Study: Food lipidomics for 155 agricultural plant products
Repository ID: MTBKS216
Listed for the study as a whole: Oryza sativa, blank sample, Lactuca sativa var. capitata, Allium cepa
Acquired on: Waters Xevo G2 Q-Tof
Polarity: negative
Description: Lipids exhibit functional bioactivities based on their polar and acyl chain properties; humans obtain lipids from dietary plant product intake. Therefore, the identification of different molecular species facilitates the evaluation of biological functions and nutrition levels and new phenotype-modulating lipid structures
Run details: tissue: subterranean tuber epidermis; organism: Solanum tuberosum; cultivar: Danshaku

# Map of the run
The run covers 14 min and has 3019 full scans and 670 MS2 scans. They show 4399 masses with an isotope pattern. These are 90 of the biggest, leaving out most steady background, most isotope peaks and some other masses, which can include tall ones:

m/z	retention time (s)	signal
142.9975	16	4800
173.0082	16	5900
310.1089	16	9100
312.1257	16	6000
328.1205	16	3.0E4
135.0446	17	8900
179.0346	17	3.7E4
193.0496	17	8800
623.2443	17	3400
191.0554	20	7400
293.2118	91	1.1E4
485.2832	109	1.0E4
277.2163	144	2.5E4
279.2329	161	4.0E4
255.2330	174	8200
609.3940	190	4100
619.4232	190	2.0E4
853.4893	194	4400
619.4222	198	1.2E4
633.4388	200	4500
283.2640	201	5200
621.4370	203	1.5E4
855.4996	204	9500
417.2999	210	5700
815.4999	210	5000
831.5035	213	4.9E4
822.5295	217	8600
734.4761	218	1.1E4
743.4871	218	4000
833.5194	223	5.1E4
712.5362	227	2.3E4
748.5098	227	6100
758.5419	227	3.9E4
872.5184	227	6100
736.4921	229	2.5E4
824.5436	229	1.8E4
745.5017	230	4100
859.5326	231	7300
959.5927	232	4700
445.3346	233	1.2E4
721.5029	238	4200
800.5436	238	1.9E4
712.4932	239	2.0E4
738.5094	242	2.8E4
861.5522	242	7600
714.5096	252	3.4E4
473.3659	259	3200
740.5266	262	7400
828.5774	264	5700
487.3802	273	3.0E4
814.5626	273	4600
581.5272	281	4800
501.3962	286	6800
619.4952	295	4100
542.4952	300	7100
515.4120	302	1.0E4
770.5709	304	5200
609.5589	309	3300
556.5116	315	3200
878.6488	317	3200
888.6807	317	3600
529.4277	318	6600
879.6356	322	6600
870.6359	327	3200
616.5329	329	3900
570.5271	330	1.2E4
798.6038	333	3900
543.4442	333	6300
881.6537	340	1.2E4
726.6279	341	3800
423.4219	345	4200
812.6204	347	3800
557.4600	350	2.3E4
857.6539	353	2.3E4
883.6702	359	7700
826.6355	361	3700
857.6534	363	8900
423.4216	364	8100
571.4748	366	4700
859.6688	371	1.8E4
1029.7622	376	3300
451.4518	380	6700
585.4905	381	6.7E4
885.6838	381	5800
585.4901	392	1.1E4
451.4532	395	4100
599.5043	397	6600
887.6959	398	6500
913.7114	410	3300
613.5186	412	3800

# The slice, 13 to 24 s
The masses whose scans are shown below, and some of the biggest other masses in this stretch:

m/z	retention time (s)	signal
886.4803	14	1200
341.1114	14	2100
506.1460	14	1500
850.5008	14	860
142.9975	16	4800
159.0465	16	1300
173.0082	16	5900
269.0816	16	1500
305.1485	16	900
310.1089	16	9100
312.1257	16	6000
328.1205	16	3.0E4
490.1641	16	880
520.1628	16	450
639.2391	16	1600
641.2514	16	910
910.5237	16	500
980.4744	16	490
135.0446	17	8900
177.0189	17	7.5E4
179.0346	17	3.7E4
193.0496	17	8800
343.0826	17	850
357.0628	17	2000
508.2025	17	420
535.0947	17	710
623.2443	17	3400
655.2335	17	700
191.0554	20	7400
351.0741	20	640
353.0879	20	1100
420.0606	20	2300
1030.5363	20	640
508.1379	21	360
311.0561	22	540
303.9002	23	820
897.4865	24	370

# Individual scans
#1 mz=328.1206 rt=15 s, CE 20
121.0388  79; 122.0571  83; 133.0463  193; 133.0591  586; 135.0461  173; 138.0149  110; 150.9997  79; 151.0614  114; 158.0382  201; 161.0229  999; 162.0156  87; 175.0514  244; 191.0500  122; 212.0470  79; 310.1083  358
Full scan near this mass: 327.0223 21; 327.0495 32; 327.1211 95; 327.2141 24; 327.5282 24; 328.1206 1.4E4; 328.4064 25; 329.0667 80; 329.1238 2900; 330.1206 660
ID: Ion formula probably C18H18NO5-. Another ion of the same compound would help confirm this.

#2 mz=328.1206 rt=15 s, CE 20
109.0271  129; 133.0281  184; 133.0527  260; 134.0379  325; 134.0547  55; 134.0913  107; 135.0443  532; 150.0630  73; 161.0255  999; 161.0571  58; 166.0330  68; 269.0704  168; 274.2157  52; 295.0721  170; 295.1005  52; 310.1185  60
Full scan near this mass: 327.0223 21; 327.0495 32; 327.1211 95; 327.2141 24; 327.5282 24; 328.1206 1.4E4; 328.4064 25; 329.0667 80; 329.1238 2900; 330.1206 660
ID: Likely formula C18H19NO5 ([M-H]-, ion C18H18NO5-).
Candidates for C18H19NO5 [M-H]-, with the chance of each: N-trans-Feruloyloctopamine, COc1cc(C=CC(=O)NCC(O)c2ccc(O)cc2)ccc1O: 0.07; COc1cc(CCNC(=O)C=Cc2ccc(O)c(O)c2)ccc1O (in silico): 0.03; something else: 0.90

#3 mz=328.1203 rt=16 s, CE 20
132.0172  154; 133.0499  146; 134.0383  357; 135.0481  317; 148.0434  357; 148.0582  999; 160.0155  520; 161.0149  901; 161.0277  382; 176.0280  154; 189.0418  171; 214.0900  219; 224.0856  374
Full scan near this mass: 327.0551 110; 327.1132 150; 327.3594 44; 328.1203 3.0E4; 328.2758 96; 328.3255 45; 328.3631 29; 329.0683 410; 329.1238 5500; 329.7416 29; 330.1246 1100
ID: Likely formula C18H19NO5 ([M-H]-, ion C18H18NO5-). Some main peaks are unassigned, so the spectrum may be mixed.

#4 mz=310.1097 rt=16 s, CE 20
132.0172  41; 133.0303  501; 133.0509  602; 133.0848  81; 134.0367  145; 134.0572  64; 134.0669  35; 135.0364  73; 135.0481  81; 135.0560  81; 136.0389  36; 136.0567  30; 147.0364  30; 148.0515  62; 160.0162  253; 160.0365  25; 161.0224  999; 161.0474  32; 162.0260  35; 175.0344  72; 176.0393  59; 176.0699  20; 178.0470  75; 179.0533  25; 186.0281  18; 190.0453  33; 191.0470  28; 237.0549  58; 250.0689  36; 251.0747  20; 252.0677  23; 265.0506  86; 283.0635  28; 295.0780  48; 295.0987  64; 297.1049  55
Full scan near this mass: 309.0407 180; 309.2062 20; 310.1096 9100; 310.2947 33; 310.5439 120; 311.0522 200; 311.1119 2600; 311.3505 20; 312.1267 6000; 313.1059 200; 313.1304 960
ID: Elutes with scan 1, whose fragments include this mass, so it may be a piece formed before the scan. From this scan alone: Likely formula C18H17NO4 ([M-H]-, ion C18H16NO4-). A better scan would help confirm this.
Candidates for C18H17NO4 [M-H]-, with the chance of each: COC(=Cc1ccc(O)cc1)C(=O)NC=Cc1ccc(O)cc1: 0.08; Feruloyl dehydrotyramine, COc1cc(C=CC(=O)NC=Cc2ccc(O)cc2)ccc1O (in silico): 0.03; something else: 0.89

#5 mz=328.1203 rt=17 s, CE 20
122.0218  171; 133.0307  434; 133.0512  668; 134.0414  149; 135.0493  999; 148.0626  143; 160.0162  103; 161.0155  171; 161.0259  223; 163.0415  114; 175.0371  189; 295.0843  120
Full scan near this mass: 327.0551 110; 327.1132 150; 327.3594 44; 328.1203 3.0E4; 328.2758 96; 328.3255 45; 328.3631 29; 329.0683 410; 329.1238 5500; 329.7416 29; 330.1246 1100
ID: The ion is C18H18NO5-.

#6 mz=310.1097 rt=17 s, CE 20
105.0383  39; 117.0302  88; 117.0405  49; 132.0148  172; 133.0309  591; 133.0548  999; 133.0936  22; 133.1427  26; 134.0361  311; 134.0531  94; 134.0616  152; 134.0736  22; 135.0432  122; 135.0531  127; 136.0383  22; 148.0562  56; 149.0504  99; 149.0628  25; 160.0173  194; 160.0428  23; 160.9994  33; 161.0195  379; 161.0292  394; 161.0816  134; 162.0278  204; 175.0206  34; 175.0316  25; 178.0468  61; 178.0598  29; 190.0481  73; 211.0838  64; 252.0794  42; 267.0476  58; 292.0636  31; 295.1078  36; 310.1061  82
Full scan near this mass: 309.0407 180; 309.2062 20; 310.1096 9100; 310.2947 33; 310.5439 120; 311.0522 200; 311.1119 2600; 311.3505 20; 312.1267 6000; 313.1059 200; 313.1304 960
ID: Elutes with scan 1, whose fragments include this mass, so it may be a piece formed before the scan. Going by this scan only: Likely formula C18H17NO4 ([M-H]-, ion C18H16NO4-).
Candidates for C18H17NO4 [M-H]-, with the chance of each: COC(=Cc1ccc(O)cc1)C(=O)NC=Cc1ccc(O)cc1: 0.12; Feruloyl dehydrotyramine, COc1cc(C=CC(=O)NC=Cc2ccc(O)cc2)ccc1O (in silico): 0.05; something else: 0.83

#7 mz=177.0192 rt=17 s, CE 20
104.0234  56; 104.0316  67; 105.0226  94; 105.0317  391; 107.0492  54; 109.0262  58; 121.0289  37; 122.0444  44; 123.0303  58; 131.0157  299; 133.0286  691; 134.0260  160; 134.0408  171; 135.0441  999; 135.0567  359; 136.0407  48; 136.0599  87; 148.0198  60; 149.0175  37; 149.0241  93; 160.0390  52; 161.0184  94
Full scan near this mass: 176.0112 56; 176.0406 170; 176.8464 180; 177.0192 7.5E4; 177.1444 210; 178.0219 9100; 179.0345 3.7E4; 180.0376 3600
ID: The ion is C9H5O4-. Some main peaks are unassigned, so the spectrum may be mixed.

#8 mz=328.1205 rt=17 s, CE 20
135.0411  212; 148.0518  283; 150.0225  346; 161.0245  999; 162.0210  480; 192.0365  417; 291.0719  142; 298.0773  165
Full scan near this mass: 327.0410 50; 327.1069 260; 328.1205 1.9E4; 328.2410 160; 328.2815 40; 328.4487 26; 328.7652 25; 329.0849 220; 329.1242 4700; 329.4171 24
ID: Ion formula probably C18H18NO5-. Another ion of the same compound would help confirm this.

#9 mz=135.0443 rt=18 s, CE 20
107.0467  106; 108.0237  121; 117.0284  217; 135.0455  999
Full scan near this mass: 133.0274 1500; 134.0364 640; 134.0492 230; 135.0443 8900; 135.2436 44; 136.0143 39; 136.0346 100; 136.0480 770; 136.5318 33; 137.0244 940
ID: Appears at about the same time as scan 2, which has this ion among its fragments, so it may be a piece formed before the scan. Going by this scan only: Ion formula probably C8H7O2-. Possibly formed in the source.

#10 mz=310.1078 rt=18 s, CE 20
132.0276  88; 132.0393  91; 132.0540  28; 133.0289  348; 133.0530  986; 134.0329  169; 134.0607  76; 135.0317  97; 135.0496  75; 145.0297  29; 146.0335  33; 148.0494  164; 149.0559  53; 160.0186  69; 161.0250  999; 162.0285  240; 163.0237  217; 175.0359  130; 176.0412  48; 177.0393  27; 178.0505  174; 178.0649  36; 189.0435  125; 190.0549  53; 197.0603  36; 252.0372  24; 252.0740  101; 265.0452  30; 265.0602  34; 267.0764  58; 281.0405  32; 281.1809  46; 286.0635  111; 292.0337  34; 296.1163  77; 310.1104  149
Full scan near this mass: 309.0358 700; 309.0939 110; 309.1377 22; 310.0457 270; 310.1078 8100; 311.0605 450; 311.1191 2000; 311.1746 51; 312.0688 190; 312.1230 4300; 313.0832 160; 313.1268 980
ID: Appears at about the same time as scan 1, which has this ion among its fragments, so it may be a piece broken off in the ion source. Without that clue: Likely formula C18H17NO4 ([M-H]-, ion C18H16NO4-). A better scan would help confirm this.
Candidates for C18H17NO4 [M-H]-, with the chance of each: COC(=Cc1ccc(O)cc1)C(=O)NC=Cc1ccc(O)cc1: 0.08; Feruloyl dehydrotyramine, COc1cc(C=CC(=O)NC=Cc2ccc(O)cc2)ccc1O (in silico): 0.03; something else: 0.89

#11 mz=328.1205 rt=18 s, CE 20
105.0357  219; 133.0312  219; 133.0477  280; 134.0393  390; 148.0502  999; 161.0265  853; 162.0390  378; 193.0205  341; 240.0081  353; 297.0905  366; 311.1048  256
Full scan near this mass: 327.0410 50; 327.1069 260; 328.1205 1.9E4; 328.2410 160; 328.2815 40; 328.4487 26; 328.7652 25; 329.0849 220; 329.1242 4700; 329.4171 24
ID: Ion formula probably C18H18NO5-. Some main peaks are unassigned, so the spectrum may be mixed.

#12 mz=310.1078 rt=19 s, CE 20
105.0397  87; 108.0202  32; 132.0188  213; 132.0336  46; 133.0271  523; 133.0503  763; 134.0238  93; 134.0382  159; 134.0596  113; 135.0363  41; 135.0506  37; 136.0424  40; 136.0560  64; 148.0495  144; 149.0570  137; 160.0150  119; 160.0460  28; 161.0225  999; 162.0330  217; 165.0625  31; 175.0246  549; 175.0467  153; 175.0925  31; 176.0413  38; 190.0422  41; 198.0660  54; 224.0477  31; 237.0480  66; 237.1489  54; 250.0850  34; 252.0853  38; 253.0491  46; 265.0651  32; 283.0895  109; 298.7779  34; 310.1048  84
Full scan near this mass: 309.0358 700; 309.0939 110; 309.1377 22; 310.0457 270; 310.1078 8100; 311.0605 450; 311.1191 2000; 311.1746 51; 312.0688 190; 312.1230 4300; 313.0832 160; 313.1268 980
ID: Elutes with scan 1, whose fragments include this mass, so it may be a piece formed before the scan. Going by this scan only: Likely formula C18H17NO4 ([M-H]-, ion C18H16NO4-). Some main peaks are unassigned, so the spectrum may be mixed.

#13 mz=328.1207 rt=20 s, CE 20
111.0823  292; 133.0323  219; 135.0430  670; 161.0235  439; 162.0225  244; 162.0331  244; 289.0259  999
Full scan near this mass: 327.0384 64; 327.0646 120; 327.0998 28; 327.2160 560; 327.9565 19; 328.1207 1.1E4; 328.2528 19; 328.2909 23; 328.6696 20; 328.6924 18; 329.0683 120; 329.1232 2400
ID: Ion formula probably C18H18NO5-. Another ion of the same compound would help confirm this. Some main peaks are unassigned, so the spectrum may be mixed.

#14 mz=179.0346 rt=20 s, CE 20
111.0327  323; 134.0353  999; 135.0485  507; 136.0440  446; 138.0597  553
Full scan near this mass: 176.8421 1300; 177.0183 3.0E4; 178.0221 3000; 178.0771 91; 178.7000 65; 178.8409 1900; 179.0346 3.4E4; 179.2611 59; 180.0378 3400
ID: Likely formula C9H8O4 ([M-H]-, ion C9H7O4-). Some main peaks are unassigned, so the spectrum may be mixed.

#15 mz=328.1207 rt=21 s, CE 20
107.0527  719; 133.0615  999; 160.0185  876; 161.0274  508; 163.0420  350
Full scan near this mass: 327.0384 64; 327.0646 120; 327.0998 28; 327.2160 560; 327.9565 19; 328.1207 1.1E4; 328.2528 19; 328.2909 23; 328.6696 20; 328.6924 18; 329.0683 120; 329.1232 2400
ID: Ion formula probably C18H18NO5-. Another ion of the same compound would help confirm this.

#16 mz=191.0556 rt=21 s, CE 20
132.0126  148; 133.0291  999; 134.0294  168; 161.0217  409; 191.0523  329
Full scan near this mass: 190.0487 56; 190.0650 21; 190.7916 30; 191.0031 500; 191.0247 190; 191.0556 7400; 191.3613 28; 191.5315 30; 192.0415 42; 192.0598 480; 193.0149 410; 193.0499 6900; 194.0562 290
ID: The ion is C7H11O6-. A better scan would help confirm this. Some main peaks are unassigned, so the spectrum may be mixed.

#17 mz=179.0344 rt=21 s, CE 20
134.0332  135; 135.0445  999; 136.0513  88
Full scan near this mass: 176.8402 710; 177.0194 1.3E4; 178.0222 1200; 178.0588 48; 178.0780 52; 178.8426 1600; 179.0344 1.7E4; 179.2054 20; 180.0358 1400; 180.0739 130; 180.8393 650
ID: Likely Caffeic acid, O=C(O)C=Cc1ccc(O)c(O)c1 (C9H8O4, [M-H]-).
Candidates for C9H8O4 [M-H]-, with the chance of each: Caffeic acid, O=C(O)C=Cc1ccc(O)c(O)c1: 0.86; something else: 0.14

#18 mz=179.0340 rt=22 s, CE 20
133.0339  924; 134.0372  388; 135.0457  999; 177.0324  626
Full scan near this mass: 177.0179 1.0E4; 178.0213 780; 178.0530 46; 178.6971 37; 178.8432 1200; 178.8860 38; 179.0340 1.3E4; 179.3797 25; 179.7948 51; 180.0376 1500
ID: Likely formula C9H8O4 ([M-H]-, ion C9H7O4-). Some main peaks are unassigned, so the spectrum may be mixed.

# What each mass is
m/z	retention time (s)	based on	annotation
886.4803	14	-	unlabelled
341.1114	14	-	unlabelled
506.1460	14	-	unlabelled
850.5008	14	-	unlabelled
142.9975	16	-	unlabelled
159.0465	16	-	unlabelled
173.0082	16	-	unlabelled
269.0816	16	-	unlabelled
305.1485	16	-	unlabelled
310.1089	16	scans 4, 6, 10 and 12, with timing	C18H16NO4-, probably an in-source fragment of the molecule that gives 328.1205 (C18H19NO5)
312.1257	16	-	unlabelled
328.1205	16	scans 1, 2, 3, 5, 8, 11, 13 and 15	probably C18H19NO5 [M-H]-
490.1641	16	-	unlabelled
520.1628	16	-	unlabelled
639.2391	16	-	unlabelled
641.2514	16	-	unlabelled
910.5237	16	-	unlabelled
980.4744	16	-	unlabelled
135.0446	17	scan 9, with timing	C8H7O2-, probably an in-source fragment of the molecule that gives 328.1205 (C18H19NO5)
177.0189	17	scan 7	probably C9H5O4- (the spectrum may be mixed)
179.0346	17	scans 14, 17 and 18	likely Caffeic acid, C9H8O4 [M-H]-
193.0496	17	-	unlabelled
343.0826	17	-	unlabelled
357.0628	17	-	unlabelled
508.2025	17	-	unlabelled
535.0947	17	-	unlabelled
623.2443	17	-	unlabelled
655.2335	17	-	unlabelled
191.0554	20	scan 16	probably C7H11O6- (the spectrum may be mixed)
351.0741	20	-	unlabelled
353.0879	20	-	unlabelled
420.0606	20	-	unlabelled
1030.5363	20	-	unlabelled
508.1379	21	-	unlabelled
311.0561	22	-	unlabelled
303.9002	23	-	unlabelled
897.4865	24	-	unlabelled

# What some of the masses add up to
- At 16 s, 3 masses probably come from one molecule, C18H19NO5: 328.1205 [M-H]-, 135.0446 fragment and 310.1089 fragment.